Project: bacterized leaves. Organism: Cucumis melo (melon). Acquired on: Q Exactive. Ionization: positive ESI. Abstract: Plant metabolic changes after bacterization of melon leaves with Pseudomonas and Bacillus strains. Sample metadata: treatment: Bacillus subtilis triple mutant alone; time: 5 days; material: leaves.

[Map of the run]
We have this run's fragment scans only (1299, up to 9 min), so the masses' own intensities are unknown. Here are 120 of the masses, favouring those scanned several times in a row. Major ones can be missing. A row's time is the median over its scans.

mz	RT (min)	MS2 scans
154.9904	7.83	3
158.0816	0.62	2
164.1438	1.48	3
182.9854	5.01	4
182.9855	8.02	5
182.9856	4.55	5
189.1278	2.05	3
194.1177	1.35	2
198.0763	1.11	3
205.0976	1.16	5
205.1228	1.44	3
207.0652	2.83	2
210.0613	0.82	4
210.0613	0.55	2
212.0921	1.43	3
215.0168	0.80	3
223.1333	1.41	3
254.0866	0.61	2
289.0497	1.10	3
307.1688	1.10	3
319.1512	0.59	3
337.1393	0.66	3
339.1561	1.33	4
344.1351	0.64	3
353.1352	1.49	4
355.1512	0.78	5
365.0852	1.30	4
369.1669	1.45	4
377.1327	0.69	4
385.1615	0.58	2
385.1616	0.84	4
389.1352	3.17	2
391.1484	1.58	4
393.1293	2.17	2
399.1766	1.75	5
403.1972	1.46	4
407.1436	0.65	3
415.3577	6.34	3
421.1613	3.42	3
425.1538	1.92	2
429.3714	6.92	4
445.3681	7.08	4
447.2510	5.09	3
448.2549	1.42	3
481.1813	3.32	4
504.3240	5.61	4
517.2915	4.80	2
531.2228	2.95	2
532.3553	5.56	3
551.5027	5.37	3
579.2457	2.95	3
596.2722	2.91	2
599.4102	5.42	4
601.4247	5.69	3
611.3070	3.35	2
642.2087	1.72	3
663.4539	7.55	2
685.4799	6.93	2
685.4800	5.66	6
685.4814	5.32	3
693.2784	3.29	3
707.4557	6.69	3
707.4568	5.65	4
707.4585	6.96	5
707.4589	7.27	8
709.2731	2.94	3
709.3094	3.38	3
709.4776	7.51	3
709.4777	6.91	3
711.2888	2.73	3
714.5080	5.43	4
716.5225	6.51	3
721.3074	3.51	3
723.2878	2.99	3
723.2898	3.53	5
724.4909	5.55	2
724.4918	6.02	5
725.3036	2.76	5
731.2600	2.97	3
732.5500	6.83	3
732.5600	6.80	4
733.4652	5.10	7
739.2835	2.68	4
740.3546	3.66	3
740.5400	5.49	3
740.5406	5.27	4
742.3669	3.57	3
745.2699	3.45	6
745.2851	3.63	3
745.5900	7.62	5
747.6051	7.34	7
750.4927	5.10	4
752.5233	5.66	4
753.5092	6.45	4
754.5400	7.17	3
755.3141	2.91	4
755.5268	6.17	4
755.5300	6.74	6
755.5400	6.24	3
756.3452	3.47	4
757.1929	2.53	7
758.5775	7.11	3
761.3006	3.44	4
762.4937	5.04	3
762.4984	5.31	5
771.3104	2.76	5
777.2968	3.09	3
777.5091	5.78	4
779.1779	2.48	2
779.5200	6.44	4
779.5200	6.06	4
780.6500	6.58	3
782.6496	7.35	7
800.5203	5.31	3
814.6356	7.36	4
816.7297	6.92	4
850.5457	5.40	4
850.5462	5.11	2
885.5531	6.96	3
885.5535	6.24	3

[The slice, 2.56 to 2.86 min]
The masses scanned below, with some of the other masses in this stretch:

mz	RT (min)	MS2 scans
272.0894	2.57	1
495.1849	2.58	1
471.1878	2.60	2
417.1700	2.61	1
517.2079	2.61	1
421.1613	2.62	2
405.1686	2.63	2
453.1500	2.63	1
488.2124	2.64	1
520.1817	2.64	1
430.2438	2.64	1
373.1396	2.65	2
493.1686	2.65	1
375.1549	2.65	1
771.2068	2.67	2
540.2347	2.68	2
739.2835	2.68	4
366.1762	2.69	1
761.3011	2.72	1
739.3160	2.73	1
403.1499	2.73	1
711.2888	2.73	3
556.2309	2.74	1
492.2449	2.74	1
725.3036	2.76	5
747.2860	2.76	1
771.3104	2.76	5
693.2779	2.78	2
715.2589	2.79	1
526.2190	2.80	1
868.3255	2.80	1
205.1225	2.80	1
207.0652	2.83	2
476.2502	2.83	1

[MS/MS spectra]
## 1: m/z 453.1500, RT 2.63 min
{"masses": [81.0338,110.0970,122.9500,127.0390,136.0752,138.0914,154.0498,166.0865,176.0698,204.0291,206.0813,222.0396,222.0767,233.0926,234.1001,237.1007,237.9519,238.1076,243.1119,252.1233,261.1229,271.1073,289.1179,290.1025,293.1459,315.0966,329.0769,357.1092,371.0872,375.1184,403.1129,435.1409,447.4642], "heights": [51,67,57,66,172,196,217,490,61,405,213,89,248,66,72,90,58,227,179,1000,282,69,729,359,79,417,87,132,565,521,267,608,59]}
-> Ranked ion formulas (unconfirmed): C20H25N2O10+ 0.54. The first would be C20H24N2O10 as [M+H]+. If C20H25N2O10+: fragments: 435.1409 C20H23N2O9+, 403.1129 C19H19N2O8+, 375.1184 C18H19N2O7+, 371.0872 C18H15N2O7+, 357.1092 C18H17N2O6+, 315.0966 C16H15N2O5+, 290.1025 C15H16NO5+, 289.1179 C15H17N2O4+, 271.1073 C15H15N2O3+, 261.1229 C14H17N2O3+, 252.1233 C13H18NO4+, 243.1119 C14H15N2O2+, 238.1076 C12H16NO4+, 233.0926 C12H13N2O3+, 222.0767 C11H12NO4+, 222.0396 C10H8NO5+, 206.0813 C11H12NO3+, 204.0291 C10H6NO4+, 176.0698 C10H10NO2+, 166.0865 C9H12NO2+, 154.0498 C7H8NO3+, 138.0914 C8H12NO+, 136.0752 C8H10NO+, 127.0390 C6H7O3+, 110.0970 C7H12N+, 81.0338 C5H5O+.

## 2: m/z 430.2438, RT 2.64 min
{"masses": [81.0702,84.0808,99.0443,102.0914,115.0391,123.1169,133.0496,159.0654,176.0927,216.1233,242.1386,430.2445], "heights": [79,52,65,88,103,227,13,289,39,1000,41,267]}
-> [M+H]+ of C21H35NO8, probably COC(=O)CCC(=O)OCCN1C(C)(C)CC(OC(=O)CCC(=O)OC)CC1(C)C. Estimated probability 0.78.
Peak formulas, by exact mass: 430.2445: precursor; 242.1386: C12H20NO4+ loss of C9H16O4; 216.1233: C10H18NO4+; 159.0654: C7H11O4+ from *CCOC(=O)CCC(=O)OC; 123.1169: C9H15+; 115.0391: C5H7O3+ from *C(=O)CCC(=O)OC; 102.0914: C5H12NO+; 99.0443: C5H7O2+; 84.0808: C5H10N+ tetrahydropyridinium (piperidine type); 81.0702: C6H9+
Structure candidates for C21H35NO8 [M+H]+, most likely first: COC(=O)CCC(=O)OCCN1C(C)(C)CC(OC(=O)CCC(=O)OC)CC1(C)C (78%); other (22%)

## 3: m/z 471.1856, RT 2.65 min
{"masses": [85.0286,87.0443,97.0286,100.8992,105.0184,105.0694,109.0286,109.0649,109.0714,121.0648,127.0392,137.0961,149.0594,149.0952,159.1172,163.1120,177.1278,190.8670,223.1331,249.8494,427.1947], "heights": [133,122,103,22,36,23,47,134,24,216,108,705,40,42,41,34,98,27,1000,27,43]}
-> Tentative composition C22H31O11+. Estimated probability 0.78.
Peak formulas, by exact mass: 427.1947: C21H31O9+ loss of CO2; 223.1331: C13H19O3+; 177.1278: C12H17O+; 159.1172: C12H15+; 137.0961: C9H13O+; 127.0392: C6H7O3+; 121.0648: C8H9O+; 109.0649: C7H9O+; 109.0286: C6H5O2+; 97.0286: C5H5O2+; 87.0443: C4H7O2+; 85.0286: C4H5O2+

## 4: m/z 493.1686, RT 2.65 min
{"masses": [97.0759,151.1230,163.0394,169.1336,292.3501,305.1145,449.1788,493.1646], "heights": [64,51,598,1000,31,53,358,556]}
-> Precursor loses CO2 to 449.1788. Low-mass fragments fit 151.1230 C9H15N2+, 97.0759 C5H9N2+. Ranked ion formulas (unconfirmed): C19H29N2O13+ 0.22.

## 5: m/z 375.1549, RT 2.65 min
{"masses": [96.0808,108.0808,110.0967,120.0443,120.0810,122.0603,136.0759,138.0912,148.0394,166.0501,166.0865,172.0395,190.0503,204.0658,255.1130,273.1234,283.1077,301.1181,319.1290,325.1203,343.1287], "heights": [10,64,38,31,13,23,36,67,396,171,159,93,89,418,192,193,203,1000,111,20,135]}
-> Ion C19H23N2O6+, likely [M+H]+ of C19H22N2O6; structure open. Estimated probability 0.86.
Peak formulas, by exact mass: 343.1287: C18H19N2O5+ loss of CH4O; 319.1290: C16H19N2O5+ loss of C3H4O; 301.1181: C16H17N2O4+ loss of C3H6O2; 283.1077: C16H15N2O3+ loss of C3H8O3; 273.1234: C15H17N2O3+ loss of C4H6O3; 255.1130: C15H15N2O2+ loss of C4H8O4; 204.0658: C11H10NO3+ loss of C8H13NO3; 190.0503: C10H8NO3+ loss of C9H15NO3; 172.0395: C10H6NO2+; 166.0865: C9H12NO2+; 166.0501: C8H8NO3+; 148.0394: C8H6NO2+; 138.0912: C8H12NO+; 108.0808: C7H10N+

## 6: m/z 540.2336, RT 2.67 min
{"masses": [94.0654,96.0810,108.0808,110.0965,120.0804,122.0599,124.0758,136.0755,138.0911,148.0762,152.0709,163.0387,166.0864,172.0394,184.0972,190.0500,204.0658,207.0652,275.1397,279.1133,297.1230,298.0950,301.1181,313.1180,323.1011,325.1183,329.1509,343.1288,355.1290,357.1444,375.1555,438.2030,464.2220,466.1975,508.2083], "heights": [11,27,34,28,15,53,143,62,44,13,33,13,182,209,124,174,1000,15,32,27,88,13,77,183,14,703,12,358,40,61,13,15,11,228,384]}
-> Tentative composition C28H34N3O8+. Estimated probability 0.66.
Peak formulas, by exact mass: 508.2083: C27H30N3O7+ loss of CH4O; 466.1975: C25H28N3O6+ loss of C3H6O2; 357.1444: C19H21N2O5+ loss of C9H13NO3; 355.1290: C19H19N2O5+ loss of C9H15NO3; 343.1288: C18H19N2O5+ loss of C10H15NO3; 325.1183: C18H17N2O4+; 313.1180: C17H17N2O4+; 301.1181: C16H17N2O4+; 297.1230: C17H17N2O3+; 204.0658: C11H10NO3+; 190.0500: C10H8NO3+; 184.0972: C9H14NO3+; 172.0394: C10H6NO2+; 166.0864: C9H12NO2+; 138.0911: C8H12NO+; 136.0755: C8H10NO+; 124.0758: C7H10NO+; 122.0599: C7H8NO+

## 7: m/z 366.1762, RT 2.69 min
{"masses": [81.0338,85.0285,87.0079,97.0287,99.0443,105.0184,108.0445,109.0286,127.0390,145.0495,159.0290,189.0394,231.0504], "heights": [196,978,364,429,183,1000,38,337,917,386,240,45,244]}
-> Ion C15H28NO9+, likely [M+NH4]+ of C15H24O9; structure open. Estimated probability 0.99.
Peak formulas, by exact mass: 189.0394: C7H9O6+ loss of C8H19NO3; 159.0290: C6H7O5+; 145.0495: C6H9O4+; 127.0390: C6H7O3+; 109.0286: C6H5O2+; 105.0184: C3H5O4+; 99.0443: C5H7O2+; 97.0287: C5H5O2+; 87.0079: C3H3O3+; 85.0285: C4H5O2+; 81.0338: C5H5O+
Structure candidates for C15H24O9 [M+NH4]+, most likely first: CCC=CCCOC1OC(COC(=O)CC(=O)O)C(O)C(O)C1O (43%); other (57%)

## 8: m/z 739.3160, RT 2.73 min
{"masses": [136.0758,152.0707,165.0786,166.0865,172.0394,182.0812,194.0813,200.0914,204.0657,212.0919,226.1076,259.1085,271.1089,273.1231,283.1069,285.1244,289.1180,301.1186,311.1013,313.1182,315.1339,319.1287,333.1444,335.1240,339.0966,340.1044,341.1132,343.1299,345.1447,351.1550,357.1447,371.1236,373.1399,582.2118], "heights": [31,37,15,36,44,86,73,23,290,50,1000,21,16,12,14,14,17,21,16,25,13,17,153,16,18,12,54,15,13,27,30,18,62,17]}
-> Ion C31H51N2O18+; neutral C31H47NO18, RDBE 9; structure open.
Peak formulas, by exact mass: 373.1399: C19H21N2O6+; 341.1132: C18H17N2O5+; 333.1444: C17H21N2O5+; 226.1076: C11H16NO4+; 212.0919: C10H14NO4+; 204.0657: C11H10NO3+; 194.0813: C10H12NO3+; 182.0812: C9H12NO3+; 172.0394: C10H6NO2+

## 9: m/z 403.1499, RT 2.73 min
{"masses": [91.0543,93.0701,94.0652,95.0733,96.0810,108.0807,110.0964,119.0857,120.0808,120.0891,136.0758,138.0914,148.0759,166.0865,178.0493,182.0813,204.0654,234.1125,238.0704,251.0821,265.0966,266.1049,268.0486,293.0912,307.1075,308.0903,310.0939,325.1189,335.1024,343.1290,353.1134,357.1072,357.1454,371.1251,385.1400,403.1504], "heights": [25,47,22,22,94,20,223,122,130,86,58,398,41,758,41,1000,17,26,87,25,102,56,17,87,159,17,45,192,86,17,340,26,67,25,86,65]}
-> Tentative composition C20H23N2O7+. This scan alone may not settle the call. Estimated probability 0.86.
Peak formulas, by exact mass: 403.1504: precursor; 385.1400: C20H21N2O6+ loss of H2O; 357.1454: C19H21N2O5+ loss of CH2O2; 353.1134: C19H17N2O5+; 335.1024: C19H15N2O4+; 325.1189: C18H17N2O4+ loss of C2H6O3; 310.0939: C14H16NO7+ loss of C6H7N; 307.1075: C18H15N2O3+; 293.0912: C17H13N2O3+; 265.0966: C16H13N2O2+ loss of C4H10O5; 238.0704: C11H12NO5+ loss of C9H11NO2; 182.0813: C9H12NO3+; 178.0493: C9H8NO3+; 166.0865: C9H12NO2+; 148.0759: C9H10NO+; 138.0914: C8H12NO+; 136.0758: C8H10NO+; 120.0808: C8H10N+; 119.0857: C9H11+; 110.0964: C7H12N+; 96.0810: C6H10N+; 93.0701: C7H9+

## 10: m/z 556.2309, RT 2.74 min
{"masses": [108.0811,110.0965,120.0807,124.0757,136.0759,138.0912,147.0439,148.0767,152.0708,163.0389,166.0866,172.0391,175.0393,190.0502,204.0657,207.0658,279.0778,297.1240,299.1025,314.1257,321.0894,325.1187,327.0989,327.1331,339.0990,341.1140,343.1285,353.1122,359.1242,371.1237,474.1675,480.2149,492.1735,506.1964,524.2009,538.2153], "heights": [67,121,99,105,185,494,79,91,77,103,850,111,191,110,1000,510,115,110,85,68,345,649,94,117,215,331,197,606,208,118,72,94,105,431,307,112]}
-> Tentative composition C28H34N3O9+. Estimated probability 0.51.
Peak formulas, by exact mass: 524.2009: C27H30N3O8+ loss of CH4O; 474.1675: C26H24N3O6+; 371.1237: C19H19N2O6+ loss of C9H15NO3; 359.1242: C18H19N2O6+ loss of C10H15NO3; 353.1122: C19H17N2O5+; 343.1285: C18H19N2O5+; 341.1140: C18H17N2O5+; 339.0990: C18H15N2O5+; 327.1331: C18H19N2O4+; 327.0989: C17H15N2O5+; 325.1187: C18H17N2O4+; 299.1025: C16H15N2O4+; 297.1240: C17H17N2O3+; 279.0778: C16H11N2O3+; 207.0658: C11H11O4+; 204.0657: C11H10NO3+; 190.0502: C10H8NO3+; 175.0393: C10H7O3+; 172.0391: C10H6NO2+; 166.0866: C9H12NO2+; 163.0389: C9H7O3+; 152.0708: C8H10NO2+; 148.0767: C9H10NO+; 147.0439: C9H7O2+; 138.0912: C8H12NO+; 136.0759: C8H10NO+; 124.0757: C7H10NO+; 120.0807: C8H10N+; 110.0965: C7H12N+; 108.0811: C7H10N+

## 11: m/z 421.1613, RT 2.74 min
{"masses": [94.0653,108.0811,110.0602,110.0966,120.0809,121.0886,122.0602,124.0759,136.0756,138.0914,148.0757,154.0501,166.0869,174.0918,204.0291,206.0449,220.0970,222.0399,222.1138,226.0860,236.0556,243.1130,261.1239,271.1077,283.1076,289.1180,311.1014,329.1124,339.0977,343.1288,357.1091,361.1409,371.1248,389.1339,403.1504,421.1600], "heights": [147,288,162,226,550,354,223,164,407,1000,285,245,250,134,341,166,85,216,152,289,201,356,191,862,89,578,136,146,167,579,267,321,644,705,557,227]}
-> Ion C20H25N2O8+, likely [M+H]+ of C20H24N2O8; structure open. Estimated probability 0.87.
Peak formulas, by exact mass: 421.1600: precursor; 403.1504: C20H23N2O7+ loss of H2O; 389.1339: C19H21N2O7+ loss of CH4O; 371.1248: C19H19N2O6+; 361.1409: C18H21N2O6+ loss of C2H4O2; 357.1091: C18H17N2O6+; 343.1288: C18H19N2O5+ loss of C2H6O3; 339.0977: C18H15N2O5+; 329.1124: C17H17N2O5+ loss of C3H8O3; 311.1014: C17H15N2O4+; 289.1180: C15H17N2O4+ loss of C5H8O4; 283.1076: C16H15N2O3+ loss of C4H10O5; 271.1077: C15H15N2O3+ loss of C5H10O5; 261.1239: C14H17N2O3+ loss of C6H8O5; 243.1130: C14H15N2O2+ loss of C6H10O6; 236.0556: C11H10NO5+ loss of C9H15NO3; 226.0860: C14H12NO2+ loss of C6H13NO6; 222.1138: C12H16NO3+ loss of C8H9NO5; 222.0399: C10H8NO5+ loss of C10H17NO3; 220.0970: C12H14NO3+; 206.0449: C10H8NO4+; 204.0291: C10H6NO4+; 174.0918: C11H12NO+; 166.0869: C9H12NO2+; 154.0501: C7H8NO3+; 148.0757: C9H10NO+; 138.0914: C8H12NO+; 136.0756: C8H10NO+; 124.0759: C7H10NO+; 122.0602: C7H8NO+; 121.0886: C8H11N+•; 120.0809: C8H10N+; 110.0966: C7H12N+; 110.0602: C6H8NO+; 108.0811: C7H10N+; 94.0653: C6H8N+

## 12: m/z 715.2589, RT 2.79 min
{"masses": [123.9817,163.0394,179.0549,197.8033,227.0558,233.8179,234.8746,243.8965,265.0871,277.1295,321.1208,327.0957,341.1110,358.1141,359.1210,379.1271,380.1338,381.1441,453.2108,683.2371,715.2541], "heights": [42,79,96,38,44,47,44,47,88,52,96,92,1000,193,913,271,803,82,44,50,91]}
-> Tentative composition C35H40N4NaO11+. Estimated probability 0.57.
Peak formulas, by exact mass: 715.2541: precursor; 358.1141: C15H20NO9+; 327.0957: C15H16N2NaO5+; 265.0871: C17H13O3+; 163.0394: C9H7O3+

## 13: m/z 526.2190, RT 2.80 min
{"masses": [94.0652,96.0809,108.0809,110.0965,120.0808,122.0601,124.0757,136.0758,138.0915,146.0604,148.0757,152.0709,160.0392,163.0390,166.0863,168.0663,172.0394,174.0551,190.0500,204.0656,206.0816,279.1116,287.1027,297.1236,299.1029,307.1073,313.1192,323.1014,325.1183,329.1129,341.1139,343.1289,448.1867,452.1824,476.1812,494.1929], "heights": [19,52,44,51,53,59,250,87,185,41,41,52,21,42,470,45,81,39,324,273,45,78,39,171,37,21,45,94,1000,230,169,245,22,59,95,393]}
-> Ion C27H32N3O8+, likely [M+H]+ of C27H31N3O8; structure open. Estimated probability 0.80.
Peak formulas, by exact mass: 494.1929: C26H28N3O7+ loss of CH4O; 476.1812: C26H26N3O6+; 452.1824: C24H26N3O6+ loss of C3H6O2; 343.1289: C18H19N2O5+ loss of C9H13NO3; 341.1139: C18H17N2O5+ loss of C9H15NO3; 329.1129: C17H17N2O5+ loss of C10H15NO3; 325.1183: C18H17N2O4+; 323.1014: C18H15N2O4+; 313.1192: C17H17N2O4+; 297.1236: C17H17N2O3+; 206.0816: C11H12NO3+; 204.0656: C11H10NO3+; 190.0500: C10H8NO3+; 172.0394: C10H6NO2+; 168.0663: C8H10NO3+; 166.0863: C9H12NO2+; 163.0390: C9H7O3+; 152.0709: C8H10NO2+; 148.0757: C9H10NO+; 146.0604: C9H8NO+; 138.0915: C8H12NO+; 136.0758: C8H10NO+; 124.0757: C7H10NO+; 122.0601: C7H8NO+; 120.0808: C8H10N+; 110.0965: C7H12N+; 108.0809: C7H10N+; 96.0809: C6H10N+

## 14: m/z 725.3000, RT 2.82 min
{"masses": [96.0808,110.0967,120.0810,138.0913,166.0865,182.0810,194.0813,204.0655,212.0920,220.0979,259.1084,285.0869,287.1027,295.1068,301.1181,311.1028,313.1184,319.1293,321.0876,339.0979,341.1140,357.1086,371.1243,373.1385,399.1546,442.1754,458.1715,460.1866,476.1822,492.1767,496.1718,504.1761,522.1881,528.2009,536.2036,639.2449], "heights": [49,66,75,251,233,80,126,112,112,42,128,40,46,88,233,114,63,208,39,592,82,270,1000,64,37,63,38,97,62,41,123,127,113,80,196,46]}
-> Low-mass fragments fit 120.0810 C8H10N+, 110.0967 C7H12N+.

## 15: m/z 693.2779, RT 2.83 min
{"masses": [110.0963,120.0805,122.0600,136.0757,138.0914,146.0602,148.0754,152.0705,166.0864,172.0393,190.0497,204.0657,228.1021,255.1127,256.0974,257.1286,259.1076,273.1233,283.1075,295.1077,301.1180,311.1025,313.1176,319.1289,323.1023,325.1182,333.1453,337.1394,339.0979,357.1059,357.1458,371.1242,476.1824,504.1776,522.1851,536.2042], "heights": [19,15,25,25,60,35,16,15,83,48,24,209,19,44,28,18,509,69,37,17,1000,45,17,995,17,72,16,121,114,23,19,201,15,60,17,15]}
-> Ion C35H41N4O11+, likely [M+H]+ of C35H40N4O11; structure open. Estimated probability 0.78.
Peak formulas, by exact mass: 504.1776: C27H26N3O7+ loss of C8H15NO4; 371.1242: C19H19N2O6+; 339.0979: C18H15N2O5+; 337.1394: C16H21N2O6+; 325.1182: C18H17N2O4+; 319.1289: C16H19N2O5+; 311.1025: C17H15N2O4+; 301.1180: C16H17N2O4+; 273.1233: C15H17N2O3+; 259.1076: C14H15N2O3+; 255.1127: C15H15N2O2+; 204.0657: C11H10NO3+; 172.0393: C10H6NO2+; 166.0864: C9H12NO2+; 138.0914: C8H12NO+

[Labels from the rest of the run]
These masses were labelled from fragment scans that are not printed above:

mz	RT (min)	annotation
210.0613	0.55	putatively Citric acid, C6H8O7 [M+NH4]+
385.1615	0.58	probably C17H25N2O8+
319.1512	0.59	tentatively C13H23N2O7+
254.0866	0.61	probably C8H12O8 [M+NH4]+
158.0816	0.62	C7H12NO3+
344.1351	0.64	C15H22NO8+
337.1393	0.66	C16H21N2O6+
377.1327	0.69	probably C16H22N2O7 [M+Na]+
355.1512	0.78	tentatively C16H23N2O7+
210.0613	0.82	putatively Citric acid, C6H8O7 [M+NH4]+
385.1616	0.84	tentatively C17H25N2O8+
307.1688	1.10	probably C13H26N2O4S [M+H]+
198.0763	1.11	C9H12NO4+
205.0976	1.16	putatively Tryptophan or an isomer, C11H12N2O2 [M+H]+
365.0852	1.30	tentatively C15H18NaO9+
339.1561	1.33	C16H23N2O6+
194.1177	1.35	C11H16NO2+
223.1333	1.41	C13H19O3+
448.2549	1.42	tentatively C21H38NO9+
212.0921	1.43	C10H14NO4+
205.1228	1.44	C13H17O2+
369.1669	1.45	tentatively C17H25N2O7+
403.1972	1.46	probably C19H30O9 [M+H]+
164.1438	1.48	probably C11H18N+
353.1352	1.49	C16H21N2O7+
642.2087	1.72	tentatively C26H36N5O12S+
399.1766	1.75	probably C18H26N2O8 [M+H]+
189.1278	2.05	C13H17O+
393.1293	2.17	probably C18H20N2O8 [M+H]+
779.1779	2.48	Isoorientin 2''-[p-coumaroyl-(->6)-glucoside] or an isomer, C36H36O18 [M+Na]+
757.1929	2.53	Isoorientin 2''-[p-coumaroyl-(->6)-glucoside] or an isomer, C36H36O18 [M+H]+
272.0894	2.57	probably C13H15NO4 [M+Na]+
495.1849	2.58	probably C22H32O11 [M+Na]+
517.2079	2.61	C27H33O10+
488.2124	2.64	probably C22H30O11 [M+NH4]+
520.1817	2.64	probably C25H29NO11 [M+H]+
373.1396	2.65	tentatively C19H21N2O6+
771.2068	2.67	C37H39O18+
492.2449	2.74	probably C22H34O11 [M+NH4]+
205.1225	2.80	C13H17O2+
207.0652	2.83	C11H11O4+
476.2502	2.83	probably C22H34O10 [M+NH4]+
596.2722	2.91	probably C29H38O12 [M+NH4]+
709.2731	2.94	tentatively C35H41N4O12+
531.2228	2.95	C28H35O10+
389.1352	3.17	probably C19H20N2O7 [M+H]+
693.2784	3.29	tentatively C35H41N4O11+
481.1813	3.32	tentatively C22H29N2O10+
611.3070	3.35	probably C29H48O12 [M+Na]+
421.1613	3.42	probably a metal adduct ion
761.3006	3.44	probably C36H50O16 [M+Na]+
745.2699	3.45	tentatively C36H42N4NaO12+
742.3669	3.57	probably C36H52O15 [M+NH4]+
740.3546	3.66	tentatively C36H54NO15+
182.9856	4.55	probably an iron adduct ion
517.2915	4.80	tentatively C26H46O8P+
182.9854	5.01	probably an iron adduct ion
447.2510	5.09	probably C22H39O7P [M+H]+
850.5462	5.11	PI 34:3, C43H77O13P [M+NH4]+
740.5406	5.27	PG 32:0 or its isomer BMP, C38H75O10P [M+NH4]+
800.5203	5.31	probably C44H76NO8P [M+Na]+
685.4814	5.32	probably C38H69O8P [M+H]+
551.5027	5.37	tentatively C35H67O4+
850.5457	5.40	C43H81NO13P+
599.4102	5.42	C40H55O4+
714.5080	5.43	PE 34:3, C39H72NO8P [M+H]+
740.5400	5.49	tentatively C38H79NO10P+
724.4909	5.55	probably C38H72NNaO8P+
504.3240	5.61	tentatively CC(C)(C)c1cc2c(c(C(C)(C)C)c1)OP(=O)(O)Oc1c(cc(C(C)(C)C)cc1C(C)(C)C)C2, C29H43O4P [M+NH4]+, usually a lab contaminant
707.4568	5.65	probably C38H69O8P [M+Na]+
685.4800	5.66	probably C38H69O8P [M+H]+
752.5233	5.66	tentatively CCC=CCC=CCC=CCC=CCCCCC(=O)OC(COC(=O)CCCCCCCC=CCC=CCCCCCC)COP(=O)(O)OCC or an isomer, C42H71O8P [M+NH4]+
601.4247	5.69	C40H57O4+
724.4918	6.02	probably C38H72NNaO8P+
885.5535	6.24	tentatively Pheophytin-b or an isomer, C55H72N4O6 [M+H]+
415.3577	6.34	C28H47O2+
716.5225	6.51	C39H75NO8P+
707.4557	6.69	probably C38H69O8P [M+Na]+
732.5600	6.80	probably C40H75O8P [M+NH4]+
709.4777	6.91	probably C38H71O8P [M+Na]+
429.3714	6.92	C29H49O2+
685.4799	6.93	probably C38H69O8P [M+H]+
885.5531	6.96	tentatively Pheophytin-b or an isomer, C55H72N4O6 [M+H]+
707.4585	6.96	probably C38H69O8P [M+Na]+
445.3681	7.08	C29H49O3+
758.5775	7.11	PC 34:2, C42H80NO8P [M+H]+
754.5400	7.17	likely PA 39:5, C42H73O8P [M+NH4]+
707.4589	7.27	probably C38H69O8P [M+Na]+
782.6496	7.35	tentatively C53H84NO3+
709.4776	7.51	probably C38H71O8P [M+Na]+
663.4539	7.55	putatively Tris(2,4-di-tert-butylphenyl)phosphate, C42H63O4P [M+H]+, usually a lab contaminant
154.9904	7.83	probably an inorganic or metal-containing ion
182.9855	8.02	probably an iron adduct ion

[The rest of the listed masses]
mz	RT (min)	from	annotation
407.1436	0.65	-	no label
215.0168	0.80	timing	probably [M+Na]+ of the molecule that gives 210.0613 (putatively Citric acid)
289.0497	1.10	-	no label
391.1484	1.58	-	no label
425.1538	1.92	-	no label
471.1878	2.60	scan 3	tentatively C22H31O11+
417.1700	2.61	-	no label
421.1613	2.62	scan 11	probably C20H24N2O8 [M+H]+
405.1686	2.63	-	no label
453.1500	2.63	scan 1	no label
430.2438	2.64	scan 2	likely COC(=O)CCC(=O)OCCN1C(C)(C)CC(OC(=O)CCC(=O)OC)CC1(C)C, C21H35NO8 [M+H]+, usually a lab contaminant
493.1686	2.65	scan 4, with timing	probably [M+Na]+ of the molecule that gives 488.2124 (C22H30O11)
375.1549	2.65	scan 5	probably C19H22N2O6 [M+H]+
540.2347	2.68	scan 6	tentatively C28H34N3O8+
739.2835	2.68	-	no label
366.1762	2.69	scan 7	probably C15H24O9 [M+NH4]+
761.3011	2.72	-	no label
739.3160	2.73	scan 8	C31H51N2O18+
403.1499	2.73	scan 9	tentatively C20H23N2O7+
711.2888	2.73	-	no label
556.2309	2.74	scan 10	tentatively C28H34N3O9+
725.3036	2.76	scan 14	no label
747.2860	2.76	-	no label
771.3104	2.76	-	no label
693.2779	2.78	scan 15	probably C35H40N4O11 [M+H]+
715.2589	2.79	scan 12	tentatively C35H40N4NaO11+
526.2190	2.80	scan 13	probably C27H31N3O8 [M+H]+
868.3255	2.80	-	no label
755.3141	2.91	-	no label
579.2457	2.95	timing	probably [M+H]+ of the molecule that gives 596.2722 (C29H38O12)
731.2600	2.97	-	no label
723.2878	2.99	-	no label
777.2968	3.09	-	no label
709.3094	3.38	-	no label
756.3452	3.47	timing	probably [M+NH4]+ of the molecule that gives 761.3006 (C36H50O16)
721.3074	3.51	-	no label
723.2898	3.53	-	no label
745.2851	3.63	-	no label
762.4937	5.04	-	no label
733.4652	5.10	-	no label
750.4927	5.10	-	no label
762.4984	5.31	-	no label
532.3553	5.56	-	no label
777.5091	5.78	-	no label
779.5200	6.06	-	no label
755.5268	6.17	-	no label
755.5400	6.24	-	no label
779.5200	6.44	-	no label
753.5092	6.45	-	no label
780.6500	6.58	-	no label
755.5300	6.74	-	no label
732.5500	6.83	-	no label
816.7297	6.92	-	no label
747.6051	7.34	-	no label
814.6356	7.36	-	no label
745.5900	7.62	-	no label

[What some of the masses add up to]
- At 0.82 min, 2 masses probably come from one molecule, putatively Citric acid (C6H8O7): 210.0613 [M+NH4]+ and 215.0168 [M+Na]+.
- At 2.64 min, 2 masses probably come from one molecule, C22H30O11: 488.2124 [M+NH4]+ and 493.1686 [M+Na]+.
- At 2.91 min, 2 masses probably come from one molecule, C29H38O12: 596.2722 [M+NH4]+ and 579.2457 [M+H]+.
- At 3.44 min, 2 masses probably come from one molecule, C36H50O16: 761.3006 [M+Na]+ and 756.3452 [M+NH4]+.